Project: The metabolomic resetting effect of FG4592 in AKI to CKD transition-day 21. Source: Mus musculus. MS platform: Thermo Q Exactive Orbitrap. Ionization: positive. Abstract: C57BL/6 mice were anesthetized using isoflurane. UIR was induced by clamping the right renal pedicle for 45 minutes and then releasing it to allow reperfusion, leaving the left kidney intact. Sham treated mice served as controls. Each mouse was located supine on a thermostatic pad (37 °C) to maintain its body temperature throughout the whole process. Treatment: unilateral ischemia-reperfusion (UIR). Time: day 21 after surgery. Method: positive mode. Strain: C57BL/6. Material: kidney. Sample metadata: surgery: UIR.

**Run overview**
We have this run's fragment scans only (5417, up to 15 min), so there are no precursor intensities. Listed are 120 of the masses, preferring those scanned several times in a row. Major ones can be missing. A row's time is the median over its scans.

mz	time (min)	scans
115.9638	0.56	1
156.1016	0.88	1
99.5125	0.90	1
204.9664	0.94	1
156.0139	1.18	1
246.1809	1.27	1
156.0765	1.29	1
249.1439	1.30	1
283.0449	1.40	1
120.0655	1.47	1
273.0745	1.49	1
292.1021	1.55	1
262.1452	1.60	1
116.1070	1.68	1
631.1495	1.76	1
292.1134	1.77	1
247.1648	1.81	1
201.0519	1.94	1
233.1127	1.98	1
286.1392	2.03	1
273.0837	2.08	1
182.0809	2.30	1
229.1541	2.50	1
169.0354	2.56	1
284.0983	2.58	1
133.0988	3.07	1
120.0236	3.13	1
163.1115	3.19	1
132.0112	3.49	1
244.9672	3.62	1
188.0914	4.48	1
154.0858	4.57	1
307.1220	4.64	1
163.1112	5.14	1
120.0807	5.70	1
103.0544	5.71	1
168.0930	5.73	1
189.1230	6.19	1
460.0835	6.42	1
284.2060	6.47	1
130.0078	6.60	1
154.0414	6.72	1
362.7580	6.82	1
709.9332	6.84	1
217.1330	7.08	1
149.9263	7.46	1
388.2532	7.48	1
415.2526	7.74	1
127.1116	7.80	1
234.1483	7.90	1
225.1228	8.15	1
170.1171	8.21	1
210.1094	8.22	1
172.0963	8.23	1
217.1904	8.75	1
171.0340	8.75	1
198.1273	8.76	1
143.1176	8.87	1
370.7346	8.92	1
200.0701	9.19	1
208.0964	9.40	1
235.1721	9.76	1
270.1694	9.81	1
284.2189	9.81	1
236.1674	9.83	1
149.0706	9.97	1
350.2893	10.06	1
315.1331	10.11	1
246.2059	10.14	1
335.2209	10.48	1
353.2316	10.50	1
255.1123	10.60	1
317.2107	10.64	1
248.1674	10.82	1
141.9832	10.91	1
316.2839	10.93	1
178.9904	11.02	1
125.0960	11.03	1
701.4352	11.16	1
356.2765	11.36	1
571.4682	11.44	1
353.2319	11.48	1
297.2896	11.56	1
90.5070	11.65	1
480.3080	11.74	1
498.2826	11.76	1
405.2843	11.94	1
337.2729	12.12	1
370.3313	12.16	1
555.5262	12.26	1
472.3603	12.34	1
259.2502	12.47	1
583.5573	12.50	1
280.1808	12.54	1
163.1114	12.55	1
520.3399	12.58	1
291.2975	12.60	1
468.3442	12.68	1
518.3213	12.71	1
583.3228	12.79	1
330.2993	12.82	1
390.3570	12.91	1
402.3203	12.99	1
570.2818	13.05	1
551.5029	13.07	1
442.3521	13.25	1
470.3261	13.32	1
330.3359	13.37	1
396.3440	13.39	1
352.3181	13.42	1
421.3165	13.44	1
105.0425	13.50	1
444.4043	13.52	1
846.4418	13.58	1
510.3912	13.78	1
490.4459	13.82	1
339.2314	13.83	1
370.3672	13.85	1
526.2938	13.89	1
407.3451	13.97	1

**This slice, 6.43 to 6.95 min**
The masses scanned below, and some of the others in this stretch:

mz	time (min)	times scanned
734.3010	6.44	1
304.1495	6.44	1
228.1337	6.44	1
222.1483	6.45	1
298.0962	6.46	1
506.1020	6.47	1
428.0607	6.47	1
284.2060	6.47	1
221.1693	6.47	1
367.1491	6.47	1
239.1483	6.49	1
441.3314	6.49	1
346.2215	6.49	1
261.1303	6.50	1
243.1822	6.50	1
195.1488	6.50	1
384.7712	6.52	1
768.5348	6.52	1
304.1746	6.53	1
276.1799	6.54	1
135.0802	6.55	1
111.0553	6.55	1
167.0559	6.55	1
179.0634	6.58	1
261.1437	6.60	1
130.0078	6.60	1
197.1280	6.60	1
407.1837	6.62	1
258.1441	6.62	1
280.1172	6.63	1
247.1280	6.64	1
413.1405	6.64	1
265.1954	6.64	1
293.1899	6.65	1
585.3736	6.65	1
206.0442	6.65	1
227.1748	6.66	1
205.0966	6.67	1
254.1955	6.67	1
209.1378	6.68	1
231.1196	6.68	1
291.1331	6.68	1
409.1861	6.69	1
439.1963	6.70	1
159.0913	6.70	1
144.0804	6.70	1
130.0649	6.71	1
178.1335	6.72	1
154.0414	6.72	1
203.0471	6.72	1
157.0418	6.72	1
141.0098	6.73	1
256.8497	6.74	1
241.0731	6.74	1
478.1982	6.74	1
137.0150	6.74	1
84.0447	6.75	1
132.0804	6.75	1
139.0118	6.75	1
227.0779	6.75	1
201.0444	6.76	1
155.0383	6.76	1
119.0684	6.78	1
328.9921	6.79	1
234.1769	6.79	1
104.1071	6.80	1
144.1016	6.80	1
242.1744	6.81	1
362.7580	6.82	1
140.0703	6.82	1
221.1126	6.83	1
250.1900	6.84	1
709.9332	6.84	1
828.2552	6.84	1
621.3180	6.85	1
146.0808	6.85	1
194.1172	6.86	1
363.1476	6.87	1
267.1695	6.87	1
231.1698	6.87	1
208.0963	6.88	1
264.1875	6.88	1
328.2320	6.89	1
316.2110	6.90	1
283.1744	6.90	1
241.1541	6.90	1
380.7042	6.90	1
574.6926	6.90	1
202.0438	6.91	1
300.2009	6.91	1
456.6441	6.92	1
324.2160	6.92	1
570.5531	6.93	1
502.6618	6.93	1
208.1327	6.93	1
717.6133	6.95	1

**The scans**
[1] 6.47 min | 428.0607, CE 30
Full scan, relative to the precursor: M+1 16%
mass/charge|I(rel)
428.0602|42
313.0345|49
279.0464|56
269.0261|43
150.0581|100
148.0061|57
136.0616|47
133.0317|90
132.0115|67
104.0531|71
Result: No confident formula. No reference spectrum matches.

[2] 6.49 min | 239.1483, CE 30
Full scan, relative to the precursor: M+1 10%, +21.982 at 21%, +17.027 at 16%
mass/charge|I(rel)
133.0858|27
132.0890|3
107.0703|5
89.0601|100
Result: Fragment formulas: 133.0858 C6H13O3+, 89.0601 C4H9O2+. The ion is C10H23O6+. Class: Organooxygen compounds. Possibly formed in the source.

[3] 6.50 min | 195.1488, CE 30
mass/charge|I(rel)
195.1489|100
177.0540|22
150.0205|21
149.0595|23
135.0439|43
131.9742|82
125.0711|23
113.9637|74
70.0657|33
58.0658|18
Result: Ion formula probably C11H19N2O+. This spectrum alone may not be enough to confirm it. The spectrum may be mixed.

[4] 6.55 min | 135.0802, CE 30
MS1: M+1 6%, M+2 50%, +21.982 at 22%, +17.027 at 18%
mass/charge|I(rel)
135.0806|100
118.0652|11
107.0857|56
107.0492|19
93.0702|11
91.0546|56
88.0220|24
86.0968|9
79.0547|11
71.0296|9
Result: Neutral losses: CO to 107.0857, C2H4 to 107.0492, C2H2O to 93.0702. Fragments with one fitting formula: 107.0857 C8H11+, 107.0492 C7H7O+, 93.0702 C7H9+, 91.0546 C7H7+, 79.0547 C6H7+. Often a marker: 91.0546 (benzyl or tropylium); isomers are possible. No confident formula. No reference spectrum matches.

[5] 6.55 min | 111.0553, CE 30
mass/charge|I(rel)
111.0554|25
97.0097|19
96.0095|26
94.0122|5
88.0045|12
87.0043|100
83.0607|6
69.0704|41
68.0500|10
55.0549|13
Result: Ion formula probably C5H7N2O+. This spectrum alone may not be enough to confirm it. Some main peaks are unassigned, so the spectrum may be mixed. The spectrum may be mixed.

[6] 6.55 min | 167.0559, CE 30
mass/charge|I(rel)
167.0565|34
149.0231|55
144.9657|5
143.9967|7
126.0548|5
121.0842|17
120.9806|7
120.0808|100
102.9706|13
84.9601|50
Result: Ion formula probably C6H7N4O2+. This spectrum alone may not be enough to confirm it. Some main peaks are unassigned, so the spectrum may be mixed. The spectrum may be mixed.

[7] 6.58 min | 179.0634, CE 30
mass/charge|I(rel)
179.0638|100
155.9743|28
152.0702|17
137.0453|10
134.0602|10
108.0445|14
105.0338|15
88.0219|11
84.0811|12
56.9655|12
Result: No confident formula. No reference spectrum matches. The spectrum may be mixed.

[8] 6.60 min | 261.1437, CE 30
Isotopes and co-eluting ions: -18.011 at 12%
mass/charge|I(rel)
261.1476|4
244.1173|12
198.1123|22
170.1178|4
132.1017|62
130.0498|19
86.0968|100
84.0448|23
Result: Characteristic ions: 86.0968 leucine/isoleucine immonium. Level 2: gamma-Glutamylleucine | C11H20N2O5 | [M+H]+ | CC(C)CC(N=C(O)CCC(N)C(=O)O)C(=O)O Stereochemistry is not determined.

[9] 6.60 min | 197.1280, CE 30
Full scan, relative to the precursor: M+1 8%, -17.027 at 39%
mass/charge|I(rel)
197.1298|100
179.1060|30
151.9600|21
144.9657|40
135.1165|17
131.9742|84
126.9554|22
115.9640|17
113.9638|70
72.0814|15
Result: Ion C10H17N2O2+, likely [M+NH4]+ of C10H13NO2; structure open. Some main peaks are unassigned, so the spectrum may be mixed.

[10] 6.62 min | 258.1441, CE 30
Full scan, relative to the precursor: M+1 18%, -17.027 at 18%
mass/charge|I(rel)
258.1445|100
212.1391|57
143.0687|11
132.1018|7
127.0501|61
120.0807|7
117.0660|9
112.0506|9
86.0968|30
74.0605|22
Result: Neutral losses: CH2O2 to 212.1391. Ion C11H20N3O4+, likely [M+H]+ of C11H19N3O4; structure open. Class: Carboxylic acids and derivatives.

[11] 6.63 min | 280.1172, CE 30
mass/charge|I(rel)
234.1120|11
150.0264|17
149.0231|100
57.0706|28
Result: Ion C14H18NO5+, likely [M+H]+ of C14H17NO5; structure open. The spectrum may be mixed.

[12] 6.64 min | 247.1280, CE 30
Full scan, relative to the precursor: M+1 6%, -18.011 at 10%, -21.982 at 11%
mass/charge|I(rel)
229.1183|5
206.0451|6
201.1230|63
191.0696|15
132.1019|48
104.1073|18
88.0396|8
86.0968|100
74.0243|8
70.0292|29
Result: Ion C10H19N2O5+, likely [M+H]+ of C10H18N2O5; structure open.
Candidates for C10H18N2O5 [M+H]+, with the chance of each: 43% beta-Aspartylleucine, CC(C)CC(NC(=O)CC(N)C(=O)O)C(=O)O | 3% Asp-Ile, CCC(C)C(NC(=O)C(N)CC(=O)O)C(=O)O | 54% none of these

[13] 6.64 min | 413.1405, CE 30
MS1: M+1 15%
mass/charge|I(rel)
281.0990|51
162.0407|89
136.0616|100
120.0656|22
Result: Neutral formula C15H20N6O8 ([M+H]+); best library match N6-Threonylcarbamoyladenosine, SMILES CC(O)C(NC(=O)Nc1ncnc2c1ncn2C1OC(CO)C(O)C1O)C(=O)O.

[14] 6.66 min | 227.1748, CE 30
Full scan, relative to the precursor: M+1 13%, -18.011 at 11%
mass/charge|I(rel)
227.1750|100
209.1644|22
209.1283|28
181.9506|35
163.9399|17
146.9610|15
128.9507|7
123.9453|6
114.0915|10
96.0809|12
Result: Neutral losses: H2O to 209.1644. Assigned ions: 209.1644 C12H21N2O+, 114.0915 C6H12NO+, 96.0809 C6H10N+. Ion formula probably C12H23N2O2+.

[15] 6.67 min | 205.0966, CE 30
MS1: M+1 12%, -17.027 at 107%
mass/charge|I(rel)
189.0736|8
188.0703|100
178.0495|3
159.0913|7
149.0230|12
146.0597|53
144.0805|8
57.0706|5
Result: Neutral formula C11H12N2O2 ([M+H]+); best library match Tryptophan, SMILES NC(Cc1c[nH]c2ccccc12)C(=O)O. Could also be O=C(O)CNCc1c[nH]c2ccccc12.

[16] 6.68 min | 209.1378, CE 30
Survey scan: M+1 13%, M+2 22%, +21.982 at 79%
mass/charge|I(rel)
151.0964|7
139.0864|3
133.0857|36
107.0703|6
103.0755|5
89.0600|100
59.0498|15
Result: Ion C9H21O5+, likely [M+H]+ of C9H20O5; structure open.
Candidates for C9H20O5 [M+H]+, with the chance of each: 16% 2-[2-[2-(2-hydroxyethoxy)ethoxy]ethoxy]propan-1-ol, CC(CO)OCCOCCOCCO (in silico) | 6% COCCOCCOCCOCCO | 78% none of these

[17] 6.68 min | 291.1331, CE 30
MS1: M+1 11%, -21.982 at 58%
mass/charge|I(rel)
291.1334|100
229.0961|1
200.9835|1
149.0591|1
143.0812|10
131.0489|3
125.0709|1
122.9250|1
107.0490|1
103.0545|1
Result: Fragments with one fitting formula: 143.0812 C6H11N2O2+, 125.0709 C6H9N2O+, 107.0490 C7H7O+, 103.0545 C8H7+. No confident formula. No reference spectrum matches.

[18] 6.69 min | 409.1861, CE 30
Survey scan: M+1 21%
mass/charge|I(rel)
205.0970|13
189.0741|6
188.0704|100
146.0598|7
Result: Comes out with scan 15, and the two masses fit one molecule, C11H12N2O2, as [M+H]+ there and [2M+H]+ here. So this ion is probably C22H25N4O4+.

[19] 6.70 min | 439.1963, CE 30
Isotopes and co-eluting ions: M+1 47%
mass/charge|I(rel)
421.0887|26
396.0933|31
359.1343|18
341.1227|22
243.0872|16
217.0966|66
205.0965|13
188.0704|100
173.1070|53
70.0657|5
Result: Ion formula probably C23H27N4O5+.

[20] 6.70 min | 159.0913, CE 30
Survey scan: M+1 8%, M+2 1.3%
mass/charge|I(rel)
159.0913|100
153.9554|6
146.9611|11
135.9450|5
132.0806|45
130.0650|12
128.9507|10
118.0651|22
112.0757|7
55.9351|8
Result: The ion is C10H11N2+.

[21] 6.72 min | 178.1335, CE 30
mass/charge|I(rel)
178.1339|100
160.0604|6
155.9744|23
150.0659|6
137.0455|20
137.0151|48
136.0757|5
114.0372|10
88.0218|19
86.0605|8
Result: No confident formula. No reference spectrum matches.

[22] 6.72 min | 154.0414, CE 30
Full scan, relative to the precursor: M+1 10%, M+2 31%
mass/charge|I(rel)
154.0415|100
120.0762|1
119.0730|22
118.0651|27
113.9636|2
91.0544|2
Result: Fragments: 118.0651 C8H8N+, 91.0544 C7H7+. The ion is C8H9ClN+. Possibly formed in the source.

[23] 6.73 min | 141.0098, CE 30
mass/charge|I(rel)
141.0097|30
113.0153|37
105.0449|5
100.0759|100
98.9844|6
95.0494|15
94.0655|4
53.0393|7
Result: Neutral losses: CO to 113.0153. Ion formula probably C7H6ClO+. This spectrum alone may not be enough to confirm it. Some main peaks are unassigned, so the spectrum may be mixed.

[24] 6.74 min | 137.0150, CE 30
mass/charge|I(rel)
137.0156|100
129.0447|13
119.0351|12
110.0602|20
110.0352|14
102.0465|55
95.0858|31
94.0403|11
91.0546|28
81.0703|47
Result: The ion is C8H6Cl+. Another ion of the same compound would help confirm this. The spectrum may be mixed.

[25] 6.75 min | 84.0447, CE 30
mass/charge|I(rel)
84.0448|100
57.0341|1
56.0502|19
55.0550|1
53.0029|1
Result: The ion is C4H6NO+. Possibly formed in the source.

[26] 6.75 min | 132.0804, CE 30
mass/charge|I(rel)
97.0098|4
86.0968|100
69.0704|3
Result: The ion is C9H10N+. Some main peaks are unassigned, so the spectrum may be mixed. The spectrum may be mixed.

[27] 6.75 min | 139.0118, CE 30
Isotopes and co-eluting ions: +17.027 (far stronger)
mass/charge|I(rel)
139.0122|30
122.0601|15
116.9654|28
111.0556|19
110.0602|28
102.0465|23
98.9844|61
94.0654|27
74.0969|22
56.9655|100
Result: No confident formula. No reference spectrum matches.

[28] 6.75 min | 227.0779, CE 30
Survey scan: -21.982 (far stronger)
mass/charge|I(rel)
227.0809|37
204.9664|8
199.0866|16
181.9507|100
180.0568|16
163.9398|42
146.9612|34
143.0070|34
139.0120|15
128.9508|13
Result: No confident formula. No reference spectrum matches.

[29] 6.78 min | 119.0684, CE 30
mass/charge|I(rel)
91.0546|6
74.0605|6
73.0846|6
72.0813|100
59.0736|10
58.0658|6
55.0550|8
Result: Ion formula probably C8H8N+. The selected precursor is its M+1 isotope peak. The spectrum may be mixed.

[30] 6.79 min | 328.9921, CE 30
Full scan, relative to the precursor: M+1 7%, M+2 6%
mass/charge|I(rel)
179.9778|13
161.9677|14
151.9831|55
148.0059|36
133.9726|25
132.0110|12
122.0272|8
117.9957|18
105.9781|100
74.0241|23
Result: Fragments with one fitting formula: 74.0241 C2H4NO2+. No confident formula. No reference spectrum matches.

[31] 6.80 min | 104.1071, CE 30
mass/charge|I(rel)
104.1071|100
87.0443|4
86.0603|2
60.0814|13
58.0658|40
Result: The ion is C5H14NO+. Class: Organonitrogen compounds.

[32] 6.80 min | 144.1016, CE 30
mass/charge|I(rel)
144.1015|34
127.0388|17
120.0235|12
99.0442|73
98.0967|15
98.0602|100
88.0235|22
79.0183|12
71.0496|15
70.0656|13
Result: Peaks explained: 99.0442 C5H7O2+, 98.0967 C6H12N+, 98.0602 C5H8NO+, 71.0496 C4H7O+. The ion is C7H14NO2+.

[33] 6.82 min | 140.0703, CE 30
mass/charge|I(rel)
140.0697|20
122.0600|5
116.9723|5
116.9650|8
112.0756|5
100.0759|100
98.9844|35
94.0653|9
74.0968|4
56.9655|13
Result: The ion is C7H10NO2+.

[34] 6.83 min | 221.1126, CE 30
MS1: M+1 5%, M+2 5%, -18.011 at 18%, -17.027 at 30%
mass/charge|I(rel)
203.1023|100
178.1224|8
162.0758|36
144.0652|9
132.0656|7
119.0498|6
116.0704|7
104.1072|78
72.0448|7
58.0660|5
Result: Ion C8H17N2O5+, likely [M+H]+ of C8H16N2O5; structure open.
Candidates for C8H16N2O5 [M+H]+, with the chance of each: 8% 5-amino-2-(2,3-dihydroxypropylamino)-5-oxopentanoic acid, NC(=O)CCC(NCC(O)CO)C(=O)O | 6% CC(NC(CCC(N)=O)C(=O)O)C(O)O | 86% none of these

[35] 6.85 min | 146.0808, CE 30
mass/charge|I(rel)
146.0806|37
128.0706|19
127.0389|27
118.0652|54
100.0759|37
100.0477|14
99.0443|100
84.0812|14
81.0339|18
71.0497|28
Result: Assigned ions: 100.0759 C5H10NO+, 99.0443 C5H7O2+. The ion is C6H12NO3+.

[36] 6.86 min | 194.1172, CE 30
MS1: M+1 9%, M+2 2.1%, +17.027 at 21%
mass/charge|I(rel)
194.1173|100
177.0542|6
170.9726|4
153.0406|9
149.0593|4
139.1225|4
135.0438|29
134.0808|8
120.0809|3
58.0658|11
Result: The ion is C11H16NO2+.

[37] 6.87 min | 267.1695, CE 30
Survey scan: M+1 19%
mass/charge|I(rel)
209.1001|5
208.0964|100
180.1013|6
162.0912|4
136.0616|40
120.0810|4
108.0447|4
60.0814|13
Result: Neutral losses: C3H9N to 208.0964. Fragments with one fitting formula: 60.0814 C3H10N+. No confident formula. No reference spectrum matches.

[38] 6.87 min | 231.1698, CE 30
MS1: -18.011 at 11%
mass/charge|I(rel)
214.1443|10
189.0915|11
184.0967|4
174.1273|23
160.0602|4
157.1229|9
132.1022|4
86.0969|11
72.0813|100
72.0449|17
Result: Ion C11H23N2O3+, likely [M+H]+ of C11H22N2O3; structure open.
Candidates for C11H22N2O3 [M+H]+, with the chance of each: 12% Valylleucine, CC(C)CC(NC(=O)C(N)C(C)C)C(=O)O | 4% ValylIsoleucine, CCC(C)C(NC(=O)C(N)C(C)C)C(=O)O | 84% none of these

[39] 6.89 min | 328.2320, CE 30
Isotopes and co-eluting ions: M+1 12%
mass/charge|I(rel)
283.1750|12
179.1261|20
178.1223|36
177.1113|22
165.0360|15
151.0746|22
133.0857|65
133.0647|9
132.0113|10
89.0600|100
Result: Assigned ions: 283.1750 C12H27O7+, 178.1223 C11H16NO+, 133.0857 C6H13O3+, 89.0600 C4H9O2+. The ion is C14H34NO7+.

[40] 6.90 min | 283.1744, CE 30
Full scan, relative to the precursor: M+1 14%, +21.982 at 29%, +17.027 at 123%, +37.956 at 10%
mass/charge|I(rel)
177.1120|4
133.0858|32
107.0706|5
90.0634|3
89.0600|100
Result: Level 2: Hexaethylene glycol | C12H26O7 | [M+H]+ | OCCOCCOCCOCCOCCOCCO

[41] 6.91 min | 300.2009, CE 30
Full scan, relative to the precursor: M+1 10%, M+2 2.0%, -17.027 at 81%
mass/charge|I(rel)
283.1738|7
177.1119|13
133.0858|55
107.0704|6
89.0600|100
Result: Appears at about the same time as scan 40, and together they fit one molecule, C12H26O7, as [M+H]+ there and [M+NH4]+ here. Assigned ions: 133.0858 C6H13O3+, 89.0600 C4H9O2+. [M+NH4]+ of C12H26O7: Hexaethylene glycol, OCCOCCOCCOCCOCCOCCO.
Candidates for C12H26O7 [M+NH4]+, with the chance of each: 93% Hexaethylene glycol, OCCOCCOCCOCCOCCOCCO | 7% none of these

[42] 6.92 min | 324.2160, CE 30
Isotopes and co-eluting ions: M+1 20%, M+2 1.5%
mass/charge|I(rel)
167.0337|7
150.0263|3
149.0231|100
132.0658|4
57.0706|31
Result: Assigned product ions: 167.0337 C8H7O4+, 149.0231 C8H5O3+, 57.0706 C4H9+. The ion is C18H30NO4+. Class: Benzene and substituted derivatives.

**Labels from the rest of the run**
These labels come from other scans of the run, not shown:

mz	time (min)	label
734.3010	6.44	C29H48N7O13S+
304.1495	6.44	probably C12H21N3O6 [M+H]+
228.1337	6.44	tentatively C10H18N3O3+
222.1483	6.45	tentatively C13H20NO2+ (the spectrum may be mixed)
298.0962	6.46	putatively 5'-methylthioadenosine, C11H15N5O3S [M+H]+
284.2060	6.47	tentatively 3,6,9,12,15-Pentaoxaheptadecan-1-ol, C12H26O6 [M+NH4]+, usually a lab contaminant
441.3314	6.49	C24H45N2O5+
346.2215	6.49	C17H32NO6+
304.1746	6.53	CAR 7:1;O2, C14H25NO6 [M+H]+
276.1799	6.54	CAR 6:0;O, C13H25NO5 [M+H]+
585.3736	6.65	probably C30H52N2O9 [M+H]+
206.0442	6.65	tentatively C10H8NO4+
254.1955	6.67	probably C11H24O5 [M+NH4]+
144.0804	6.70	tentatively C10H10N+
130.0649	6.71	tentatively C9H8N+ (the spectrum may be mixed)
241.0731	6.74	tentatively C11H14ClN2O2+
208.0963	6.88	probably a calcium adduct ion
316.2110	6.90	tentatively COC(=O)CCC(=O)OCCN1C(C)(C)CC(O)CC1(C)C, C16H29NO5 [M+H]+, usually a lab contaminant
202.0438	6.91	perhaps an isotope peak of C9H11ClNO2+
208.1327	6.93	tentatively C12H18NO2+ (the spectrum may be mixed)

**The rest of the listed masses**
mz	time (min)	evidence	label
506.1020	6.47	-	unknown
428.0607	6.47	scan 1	unknown
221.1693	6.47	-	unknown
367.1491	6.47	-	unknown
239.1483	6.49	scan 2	C10H23O6+, in a PEG-type series, so probably a contaminant
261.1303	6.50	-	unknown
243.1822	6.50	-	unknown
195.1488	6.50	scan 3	tentatively C11H19N2O+ (the spectrum may be mixed)
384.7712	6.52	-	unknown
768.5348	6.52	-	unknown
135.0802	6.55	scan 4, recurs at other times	unknown (perhaps background, or a peak's tail)
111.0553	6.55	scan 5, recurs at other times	tentatively C5H7N2O+ (the spectrum may be mixed) (perhaps background, or a peak's tail)
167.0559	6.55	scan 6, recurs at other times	tentatively C6H7N4O2+ (the spectrum may be mixed) (perhaps background, or a peak's tail)
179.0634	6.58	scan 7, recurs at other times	unknown (perhaps background, or a peak's tail)
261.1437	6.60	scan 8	putatively gamma-Glutamylleucine or an isomer, C11H20N2O5 [M+H]+
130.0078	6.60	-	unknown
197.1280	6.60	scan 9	probably C10H13NO2 [M+NH4]+ (the spectrum may be mixed)
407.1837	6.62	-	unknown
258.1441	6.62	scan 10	probably C11H19N3O4 [M+H]+
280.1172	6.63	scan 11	probably C14H17NO5 [M+H]+ (the spectrum may be mixed)
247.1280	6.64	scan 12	probably C10H18N2O5 [M+H]+
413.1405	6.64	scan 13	putatively N6-Threonylcarbamoyladenosine, C15H20N6O8 [M+H]+
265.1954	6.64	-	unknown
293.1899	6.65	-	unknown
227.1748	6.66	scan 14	tentatively C12H23N2O2+
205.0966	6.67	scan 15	putatively Tryptophan or an isomer, C11H12N2O2 [M+H]+
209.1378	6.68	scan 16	probably C9H20O5 [M+H]+
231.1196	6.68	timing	probably [M+Na]+ of the molecule that gives 209.1378 (C9H20O5)
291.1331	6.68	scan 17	unknown
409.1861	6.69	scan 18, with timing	probably [2M+H]+ of the molecule that gives 205.0966 (putatively Tryptophan or an isomer)
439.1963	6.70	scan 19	tentatively C23H27N4O5+
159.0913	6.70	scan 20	C10H11N2+
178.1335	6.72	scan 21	unknown
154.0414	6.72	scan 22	C8H9ClN+
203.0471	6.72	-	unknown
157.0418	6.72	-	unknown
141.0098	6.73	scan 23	tentatively C7H6ClO+ (the spectrum may be mixed)
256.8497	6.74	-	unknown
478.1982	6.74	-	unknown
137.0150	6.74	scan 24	probably C8H6Cl+ (the spectrum may be mixed)
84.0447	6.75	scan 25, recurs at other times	probably C4H6NO+ (perhaps background, or a peak's tail)
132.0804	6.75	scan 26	probably C9H10N+ (the spectrum may be mixed)
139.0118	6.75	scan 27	unknown
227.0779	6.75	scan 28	unknown
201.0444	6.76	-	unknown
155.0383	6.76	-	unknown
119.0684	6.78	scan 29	perhaps an isotope peak of C8H8N+
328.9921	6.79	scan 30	unknown
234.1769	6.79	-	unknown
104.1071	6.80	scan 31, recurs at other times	C5H14NO+ (perhaps background, or a peak's tail)
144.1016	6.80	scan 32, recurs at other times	C7H14NO2+ (perhaps background, or a peak's tail)
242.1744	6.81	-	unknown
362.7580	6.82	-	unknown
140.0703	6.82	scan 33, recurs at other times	C7H10NO2+ (perhaps background, or a peak's tail)
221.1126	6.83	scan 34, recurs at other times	probably C8H16N2O5 [M+H]+ (perhaps background, or a peak's tail)
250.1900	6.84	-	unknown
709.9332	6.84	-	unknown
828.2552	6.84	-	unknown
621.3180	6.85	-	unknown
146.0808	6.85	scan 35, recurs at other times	C6H12NO3+ (perhaps background, or a peak's tail)
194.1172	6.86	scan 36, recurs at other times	C11H16NO2+ (perhaps background, or a peak's tail)
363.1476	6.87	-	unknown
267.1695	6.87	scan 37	unknown
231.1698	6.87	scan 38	probably C11H22N2O3 [M+H]+
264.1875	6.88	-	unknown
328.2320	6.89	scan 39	C14H34NO7+, in a PEG-type series, so probably a contaminant
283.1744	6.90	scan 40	putatively Hexaethylene glycol, C12H26O7 [M+H]+, usually a lab contaminant
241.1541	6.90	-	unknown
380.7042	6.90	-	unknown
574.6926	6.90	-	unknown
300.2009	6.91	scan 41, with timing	probably [M+NH4]+ of the molecule that gives 283.1744 (putatively Hexaethylene glycol), usually a lab contaminant
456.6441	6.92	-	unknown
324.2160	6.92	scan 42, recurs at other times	C18H30NO4+ (perhaps background, or a peak's tail)
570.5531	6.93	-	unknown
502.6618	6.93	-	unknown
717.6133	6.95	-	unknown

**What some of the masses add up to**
- At 6.67 min, 2 masses probably come from one molecule, putatively Tryptophan or an isomer (C11H12N2O2): 205.0966 [M+H]+ and 409.1861 [2M+H]+.
- At 6.68 min, 2 masses probably come from one molecule, C9H20O5: 209.1378 [M+H]+ and 231.1196 [M+Na]+.
- At 6.90 min, 2 masses probably come from one molecule, putatively Hexaethylene glycol (C12H26O7), usually a lab contaminant: 283.1744 [M+H]+ and 300.2009 [M+NH4]+.